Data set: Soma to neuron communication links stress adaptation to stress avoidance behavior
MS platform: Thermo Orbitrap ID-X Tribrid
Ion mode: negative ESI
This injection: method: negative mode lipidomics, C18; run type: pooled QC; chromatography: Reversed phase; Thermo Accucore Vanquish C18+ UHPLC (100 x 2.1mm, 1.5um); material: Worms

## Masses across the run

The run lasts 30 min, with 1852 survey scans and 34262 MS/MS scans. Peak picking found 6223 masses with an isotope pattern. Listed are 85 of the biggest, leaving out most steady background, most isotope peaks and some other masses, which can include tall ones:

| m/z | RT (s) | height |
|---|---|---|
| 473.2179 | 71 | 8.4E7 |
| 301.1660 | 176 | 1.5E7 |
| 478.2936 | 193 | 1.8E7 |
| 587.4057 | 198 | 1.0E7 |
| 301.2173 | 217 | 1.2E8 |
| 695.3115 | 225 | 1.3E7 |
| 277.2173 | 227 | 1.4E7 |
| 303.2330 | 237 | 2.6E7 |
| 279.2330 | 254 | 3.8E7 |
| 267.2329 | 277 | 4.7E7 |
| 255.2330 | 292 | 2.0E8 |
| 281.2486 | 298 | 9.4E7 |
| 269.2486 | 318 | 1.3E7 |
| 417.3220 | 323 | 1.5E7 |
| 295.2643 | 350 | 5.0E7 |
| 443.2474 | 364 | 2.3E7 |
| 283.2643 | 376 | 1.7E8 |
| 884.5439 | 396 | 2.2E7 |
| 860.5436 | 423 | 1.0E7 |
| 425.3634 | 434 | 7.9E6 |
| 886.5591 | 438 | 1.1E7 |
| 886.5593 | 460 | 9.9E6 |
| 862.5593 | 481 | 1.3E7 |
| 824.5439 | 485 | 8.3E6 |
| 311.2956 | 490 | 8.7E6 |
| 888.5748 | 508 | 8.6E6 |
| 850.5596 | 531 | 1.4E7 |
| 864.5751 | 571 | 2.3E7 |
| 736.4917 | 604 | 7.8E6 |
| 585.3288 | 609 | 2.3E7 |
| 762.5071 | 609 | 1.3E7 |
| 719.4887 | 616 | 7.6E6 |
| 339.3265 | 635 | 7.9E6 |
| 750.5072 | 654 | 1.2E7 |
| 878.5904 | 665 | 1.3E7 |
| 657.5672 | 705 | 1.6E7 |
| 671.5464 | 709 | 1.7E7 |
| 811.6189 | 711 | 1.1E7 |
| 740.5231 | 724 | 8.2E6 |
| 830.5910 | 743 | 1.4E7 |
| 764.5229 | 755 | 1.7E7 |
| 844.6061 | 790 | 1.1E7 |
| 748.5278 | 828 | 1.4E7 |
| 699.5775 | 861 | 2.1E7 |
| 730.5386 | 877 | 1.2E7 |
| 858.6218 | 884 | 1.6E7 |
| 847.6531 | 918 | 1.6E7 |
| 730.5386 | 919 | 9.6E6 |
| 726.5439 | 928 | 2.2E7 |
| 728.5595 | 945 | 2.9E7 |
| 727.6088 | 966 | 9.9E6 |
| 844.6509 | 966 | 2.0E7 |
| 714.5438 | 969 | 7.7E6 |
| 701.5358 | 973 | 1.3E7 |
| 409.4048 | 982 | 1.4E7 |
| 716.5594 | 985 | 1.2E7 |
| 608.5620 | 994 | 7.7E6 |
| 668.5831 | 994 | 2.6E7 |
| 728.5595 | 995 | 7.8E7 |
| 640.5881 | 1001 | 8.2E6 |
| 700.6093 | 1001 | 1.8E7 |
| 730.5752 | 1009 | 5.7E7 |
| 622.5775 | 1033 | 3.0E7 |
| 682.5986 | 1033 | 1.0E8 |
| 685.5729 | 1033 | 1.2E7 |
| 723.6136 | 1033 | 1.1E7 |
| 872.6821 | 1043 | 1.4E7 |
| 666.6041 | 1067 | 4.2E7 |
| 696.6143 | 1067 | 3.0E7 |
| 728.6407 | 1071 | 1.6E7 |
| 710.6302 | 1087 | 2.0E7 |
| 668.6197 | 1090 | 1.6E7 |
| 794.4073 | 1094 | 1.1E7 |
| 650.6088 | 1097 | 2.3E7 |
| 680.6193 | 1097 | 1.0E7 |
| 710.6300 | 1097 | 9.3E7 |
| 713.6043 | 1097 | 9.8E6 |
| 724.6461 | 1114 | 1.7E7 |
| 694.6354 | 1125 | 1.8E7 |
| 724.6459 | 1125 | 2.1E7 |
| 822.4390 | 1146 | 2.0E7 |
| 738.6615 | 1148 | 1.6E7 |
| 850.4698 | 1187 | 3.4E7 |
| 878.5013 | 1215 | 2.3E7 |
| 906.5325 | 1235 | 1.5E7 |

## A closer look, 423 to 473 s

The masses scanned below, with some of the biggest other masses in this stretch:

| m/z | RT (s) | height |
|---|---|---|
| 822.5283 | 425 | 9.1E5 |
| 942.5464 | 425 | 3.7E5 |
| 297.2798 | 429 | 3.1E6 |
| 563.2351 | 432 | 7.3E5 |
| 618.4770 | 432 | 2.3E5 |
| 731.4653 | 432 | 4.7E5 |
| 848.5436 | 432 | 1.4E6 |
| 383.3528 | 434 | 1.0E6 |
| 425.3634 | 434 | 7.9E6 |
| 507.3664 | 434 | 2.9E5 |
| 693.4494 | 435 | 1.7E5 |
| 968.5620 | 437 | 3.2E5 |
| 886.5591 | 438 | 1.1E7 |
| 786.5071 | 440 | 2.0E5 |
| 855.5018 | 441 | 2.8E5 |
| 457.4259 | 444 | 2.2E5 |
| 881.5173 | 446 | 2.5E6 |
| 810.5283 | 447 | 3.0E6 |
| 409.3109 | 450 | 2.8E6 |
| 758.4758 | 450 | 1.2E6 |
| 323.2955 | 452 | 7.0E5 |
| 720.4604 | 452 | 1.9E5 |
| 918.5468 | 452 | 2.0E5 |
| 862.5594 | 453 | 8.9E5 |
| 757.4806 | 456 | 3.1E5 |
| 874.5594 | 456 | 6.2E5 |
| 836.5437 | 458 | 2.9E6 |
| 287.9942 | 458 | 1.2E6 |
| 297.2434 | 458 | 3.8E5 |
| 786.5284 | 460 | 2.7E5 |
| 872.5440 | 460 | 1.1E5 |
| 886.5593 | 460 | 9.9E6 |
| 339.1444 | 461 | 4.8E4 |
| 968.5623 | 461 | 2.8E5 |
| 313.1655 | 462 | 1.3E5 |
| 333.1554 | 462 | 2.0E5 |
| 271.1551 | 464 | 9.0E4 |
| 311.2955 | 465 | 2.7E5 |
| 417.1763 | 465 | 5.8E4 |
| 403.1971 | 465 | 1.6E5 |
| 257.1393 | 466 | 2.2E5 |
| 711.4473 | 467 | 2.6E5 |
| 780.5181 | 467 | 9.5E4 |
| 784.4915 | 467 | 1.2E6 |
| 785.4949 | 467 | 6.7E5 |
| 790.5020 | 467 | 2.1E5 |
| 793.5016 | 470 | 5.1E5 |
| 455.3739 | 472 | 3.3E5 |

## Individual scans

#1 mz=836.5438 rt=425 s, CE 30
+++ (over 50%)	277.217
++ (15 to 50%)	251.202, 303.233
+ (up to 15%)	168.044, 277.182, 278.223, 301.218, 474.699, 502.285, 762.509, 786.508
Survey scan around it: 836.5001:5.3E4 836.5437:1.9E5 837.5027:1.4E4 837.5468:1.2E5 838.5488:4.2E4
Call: Fragments are those of a phosphatidylcholine. Mass fits PC 18:3_18:3, C44H76NO8P, as [M+CH3COO]-.
Annotated peaks:
- 168.044: C4H11NO4P-
- 251.202: C16H27O2-
- 277.217: C18H29O2-
- 303.233: C20H31O2-
- 762.509: C43H73NO8P- (loss of C3H6O2)

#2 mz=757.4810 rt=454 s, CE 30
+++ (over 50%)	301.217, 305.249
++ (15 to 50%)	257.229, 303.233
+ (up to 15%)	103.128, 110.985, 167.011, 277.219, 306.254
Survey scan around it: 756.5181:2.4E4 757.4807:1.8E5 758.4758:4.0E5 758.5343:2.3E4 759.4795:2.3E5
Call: Likely formula C44H71O8P ([M-H]-, ion C44H70O8P-). Confidence 0.99. Likely class: Glycerophospholipids.
Structure candidates for C44H71O8P [M-H]-, most likely first:
- 0.14 CCC=CCC=CCC=CCC=CCC=CCCCC(=O)OC(COC(=O)CCCC=CCC=CCC=CCCCCCCCC)COP(=O)(O)OC (in silico)
- 0.86 not listed
Annotated peaks:
- 110.985: CH4O4P-
- 167.011: C4H8O5P-
- 301.217: C20H29O2-
- 303.233: C20H31O2-
- 305.249: C20H33O2-

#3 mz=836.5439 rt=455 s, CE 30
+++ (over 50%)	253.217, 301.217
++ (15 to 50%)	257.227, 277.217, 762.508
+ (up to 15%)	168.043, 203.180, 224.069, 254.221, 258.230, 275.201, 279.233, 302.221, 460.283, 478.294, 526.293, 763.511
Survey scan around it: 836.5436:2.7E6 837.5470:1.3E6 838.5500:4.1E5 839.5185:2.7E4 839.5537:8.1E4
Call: PC 16:1_20:5, C44H76NO8P, [M+CH3COO]-; phosphatidylcholine by its class-specific fragments.
Annotated peaks:
- 168.043: C4H11NO4P-
- 224.069: C7H15NO5P-
- 253.217: C16H29O2-
- 257.227: C19H29-
- 277.217: C18H29O2-
- 301.217: C20H29O2-
- 478.294: C23H45NO7P-
- 762.508: C43H73NO8P- (loss of C3H6O2)

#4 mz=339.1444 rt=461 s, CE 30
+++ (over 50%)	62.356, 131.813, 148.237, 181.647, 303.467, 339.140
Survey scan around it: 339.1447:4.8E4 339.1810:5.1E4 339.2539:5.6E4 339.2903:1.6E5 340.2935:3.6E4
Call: Ion formula probably C17H23O7-. Another ion of the same compound would help confirm this. The spectrum may be mixed.

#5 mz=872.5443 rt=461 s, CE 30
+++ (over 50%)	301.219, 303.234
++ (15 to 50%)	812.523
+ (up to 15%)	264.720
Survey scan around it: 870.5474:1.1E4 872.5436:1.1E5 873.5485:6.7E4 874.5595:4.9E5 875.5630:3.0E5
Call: Likely formula C48H78NO8P ([M+HCOO]-, ion C49H79NO10P-). Confidence 0.98. Likely class: Glycerophospholipids.
Annotated peaks:
- 303.234: C20H31O2-
- 812.523: C47H75NO8P- (loss of C2H4O2)

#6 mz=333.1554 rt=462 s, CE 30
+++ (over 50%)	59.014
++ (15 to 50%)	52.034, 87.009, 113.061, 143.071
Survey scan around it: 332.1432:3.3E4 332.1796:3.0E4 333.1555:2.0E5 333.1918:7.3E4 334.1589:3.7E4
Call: Ion formula probably C15H25O8-. Confidence 0.62.
Annotated peaks:
- 59.014: C2H3O2-
- 87.009: C3H3O3-
- 113.061: C6H9O2-
- 143.071: C7H11O3-

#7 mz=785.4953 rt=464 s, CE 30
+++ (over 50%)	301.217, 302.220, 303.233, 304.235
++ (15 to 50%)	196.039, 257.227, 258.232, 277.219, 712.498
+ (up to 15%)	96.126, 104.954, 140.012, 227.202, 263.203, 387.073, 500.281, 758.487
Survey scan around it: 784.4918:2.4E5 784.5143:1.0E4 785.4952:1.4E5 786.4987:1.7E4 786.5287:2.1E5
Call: Lipid PE 40:9 (C45H72NO8P, [M-H]-); chains and positions are not fixed. The selected precursor is its M+1 isotope peak. Confidence 0.93.

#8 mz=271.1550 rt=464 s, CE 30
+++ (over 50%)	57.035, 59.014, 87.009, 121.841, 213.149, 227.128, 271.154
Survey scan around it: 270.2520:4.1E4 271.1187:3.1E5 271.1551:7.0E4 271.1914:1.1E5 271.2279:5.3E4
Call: Ion formula probably C14H23O5-. Confidence 0.62. The spectrum may be mixed.
Annotated peaks:
- 57.035: C3H5O-
- 59.014: C2H3O2-
- 87.009: C3H3O3-
- 213.149: C12H21O3- (loss of C2H2O2)
- 227.128: C12H19O4- (loss of C2H4O)
- 271.154: C14H23O5- (precursor)

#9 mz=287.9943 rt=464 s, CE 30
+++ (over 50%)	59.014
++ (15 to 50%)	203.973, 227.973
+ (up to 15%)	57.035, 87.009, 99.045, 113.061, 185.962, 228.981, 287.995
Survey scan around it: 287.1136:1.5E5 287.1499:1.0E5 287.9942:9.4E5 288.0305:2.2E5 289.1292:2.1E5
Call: Candidate ion formulas, none certain: C8H8N3O5P2- 0.64; C6H11NO8PS- 0.30. The first would be C8H9N3O5P2 as [M-H]-. Under C8H8N3O5P2-: assigned product ions: 227.973 C6H4N3O3P2-, 203.973 C4H4N3O3P2-, 59.014 C2H3O2-. Mass differences fit C2H4O2 to 227.973.

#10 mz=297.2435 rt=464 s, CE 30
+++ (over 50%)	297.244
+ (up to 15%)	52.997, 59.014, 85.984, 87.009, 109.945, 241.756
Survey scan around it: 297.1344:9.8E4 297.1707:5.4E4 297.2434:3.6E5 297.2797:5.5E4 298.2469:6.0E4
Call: Ion formula probably C18H33O3-.

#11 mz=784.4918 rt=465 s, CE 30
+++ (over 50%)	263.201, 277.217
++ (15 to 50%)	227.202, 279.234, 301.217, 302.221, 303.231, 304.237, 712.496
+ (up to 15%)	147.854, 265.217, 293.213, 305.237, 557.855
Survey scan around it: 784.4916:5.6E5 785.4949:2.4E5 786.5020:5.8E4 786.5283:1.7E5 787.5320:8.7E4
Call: Likely the lipid PE 40:9 (C45H72NO8P, [M-H]-). Confidence 0.86.
Annotated peaks:
- 227.202: C14H27O2-
- 263.201: C17H27O2-
- 265.217: C17H29O2-
- 277.217: C18H29O2-
- 301.217: C20H29O2-

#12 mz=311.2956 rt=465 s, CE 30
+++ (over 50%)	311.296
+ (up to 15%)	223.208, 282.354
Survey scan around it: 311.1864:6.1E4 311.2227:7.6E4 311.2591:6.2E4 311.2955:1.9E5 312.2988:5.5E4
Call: Composition C20H39O2-; not identified further. A better scan would help confirm this. The spectrum may be mixed.

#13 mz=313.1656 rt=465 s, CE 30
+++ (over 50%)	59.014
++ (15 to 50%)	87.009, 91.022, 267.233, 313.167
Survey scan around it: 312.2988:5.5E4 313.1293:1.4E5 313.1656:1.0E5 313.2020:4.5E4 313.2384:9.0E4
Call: Ion formula probably C16H25O6-. Confidence 0.72. The spectrum may be mixed.
Annotated peaks:
- 59.014: C2H3O2-
- 87.009: C3H3O3-
- 313.167: C16H25O6- (precursor)

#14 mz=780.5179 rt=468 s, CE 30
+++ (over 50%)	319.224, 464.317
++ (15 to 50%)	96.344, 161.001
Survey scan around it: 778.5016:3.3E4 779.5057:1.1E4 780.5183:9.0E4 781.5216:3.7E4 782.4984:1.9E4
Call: Ion formula probably C43H75NO9P-.

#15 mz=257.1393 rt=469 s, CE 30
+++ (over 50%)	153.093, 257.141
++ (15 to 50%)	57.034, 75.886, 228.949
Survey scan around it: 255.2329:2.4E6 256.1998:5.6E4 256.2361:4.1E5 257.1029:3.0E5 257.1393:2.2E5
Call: Composition C13H21O5-; not identified further. Confidence 0.95.
Annotated peaks:
- 57.034: C3H5O-
- 153.093: C9H13O2-
- 257.141: C13H21O5- (precursor)

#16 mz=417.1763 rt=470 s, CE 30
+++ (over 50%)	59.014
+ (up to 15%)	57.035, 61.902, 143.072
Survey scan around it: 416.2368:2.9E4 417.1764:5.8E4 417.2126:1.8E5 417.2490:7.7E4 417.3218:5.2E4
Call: Composition C19H29O10-; not identified further. Confidence 0.98.
Annotated peaks:
- 57.035: C3H5O-
- 59.014: C2H3O2-
- 143.072: C7H11O3-

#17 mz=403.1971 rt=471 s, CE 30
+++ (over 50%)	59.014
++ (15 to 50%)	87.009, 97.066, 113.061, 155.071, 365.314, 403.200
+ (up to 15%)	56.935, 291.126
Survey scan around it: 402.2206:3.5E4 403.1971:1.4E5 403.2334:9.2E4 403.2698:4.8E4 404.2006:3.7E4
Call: Composition C19H31O9-; not identified further. Confidence 0.98.
Annotated peaks:
- 59.014: C2H3O2-
- 87.009: C3H3O3-
- 97.066: C6H9O-
- 113.061: C6H9O2-
- 155.071: C8H11O3-
- 403.200: C19H31O9- (precursor)

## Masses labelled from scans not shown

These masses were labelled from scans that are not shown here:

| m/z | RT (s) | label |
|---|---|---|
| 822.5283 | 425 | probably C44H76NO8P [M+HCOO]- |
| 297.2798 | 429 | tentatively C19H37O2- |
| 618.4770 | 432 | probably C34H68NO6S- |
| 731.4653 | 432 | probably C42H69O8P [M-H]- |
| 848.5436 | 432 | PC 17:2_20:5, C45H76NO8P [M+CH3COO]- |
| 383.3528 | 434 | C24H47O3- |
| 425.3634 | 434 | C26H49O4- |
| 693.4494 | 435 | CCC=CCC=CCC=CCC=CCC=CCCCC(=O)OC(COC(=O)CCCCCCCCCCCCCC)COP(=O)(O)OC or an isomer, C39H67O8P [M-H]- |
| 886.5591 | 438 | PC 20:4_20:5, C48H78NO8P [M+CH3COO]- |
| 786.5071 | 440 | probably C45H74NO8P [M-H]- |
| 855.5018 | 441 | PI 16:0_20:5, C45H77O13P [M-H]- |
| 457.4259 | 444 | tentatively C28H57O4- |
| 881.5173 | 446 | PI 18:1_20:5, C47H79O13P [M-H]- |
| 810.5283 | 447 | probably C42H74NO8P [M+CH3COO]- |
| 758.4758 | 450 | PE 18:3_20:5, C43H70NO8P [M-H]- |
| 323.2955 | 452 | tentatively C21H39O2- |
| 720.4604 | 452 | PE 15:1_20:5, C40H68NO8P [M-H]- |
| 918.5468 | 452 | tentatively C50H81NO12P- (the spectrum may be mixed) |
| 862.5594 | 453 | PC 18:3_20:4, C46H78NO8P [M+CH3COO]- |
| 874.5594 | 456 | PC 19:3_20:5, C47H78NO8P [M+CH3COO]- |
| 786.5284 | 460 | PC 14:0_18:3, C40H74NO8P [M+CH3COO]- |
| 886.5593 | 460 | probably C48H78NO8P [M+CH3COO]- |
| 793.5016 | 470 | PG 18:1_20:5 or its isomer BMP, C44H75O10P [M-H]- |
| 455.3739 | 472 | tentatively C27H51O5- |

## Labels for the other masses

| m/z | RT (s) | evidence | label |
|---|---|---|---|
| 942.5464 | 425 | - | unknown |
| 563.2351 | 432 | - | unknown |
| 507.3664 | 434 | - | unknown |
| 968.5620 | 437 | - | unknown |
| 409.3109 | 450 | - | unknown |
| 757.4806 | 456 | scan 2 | probably C44H71O8P [M-H]- |
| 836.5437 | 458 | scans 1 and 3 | PC 18:3_18:3, C44H76NO8P [M+CH3COO]- |
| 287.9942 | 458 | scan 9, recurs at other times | unknown (perhaps background, or a peak's tail) |
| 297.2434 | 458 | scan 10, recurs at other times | tentatively C18H33O3- (perhaps background, or a peak's tail) |
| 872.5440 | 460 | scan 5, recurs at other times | probably C48H78NO8P [M+HCOO]- (perhaps background, or a peak's tail) |
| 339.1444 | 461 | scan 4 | tentatively C17H23O7- (the spectrum may be mixed) |
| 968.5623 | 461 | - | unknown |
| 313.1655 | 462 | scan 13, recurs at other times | tentatively C16H25O6- (the spectrum may be mixed) (perhaps background, or a peak's tail) |
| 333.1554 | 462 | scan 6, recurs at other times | tentatively C15H25O8- (perhaps background, or a peak's tail) |
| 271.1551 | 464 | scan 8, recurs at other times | tentatively C14H23O5- (the spectrum may be mixed) (perhaps background, or a peak's tail) |
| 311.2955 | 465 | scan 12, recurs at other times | probably C20H39O2- (the spectrum may be mixed) (perhaps background, or a peak's tail) |
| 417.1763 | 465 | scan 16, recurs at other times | C19H29O10- (perhaps background, or a peak's tail) |
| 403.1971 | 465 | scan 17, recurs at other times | C19H31O9- (perhaps background, or a peak's tail) |
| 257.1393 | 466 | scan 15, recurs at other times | C13H21O5- (perhaps background, or a peak's tail) |
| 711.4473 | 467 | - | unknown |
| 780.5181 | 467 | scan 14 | tentatively C43H75NO9P- |
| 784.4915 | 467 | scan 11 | likely PE 40:9, C45H72NO8P [M-H]- |
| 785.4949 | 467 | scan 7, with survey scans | probably an isotope peak of 784.4915 |
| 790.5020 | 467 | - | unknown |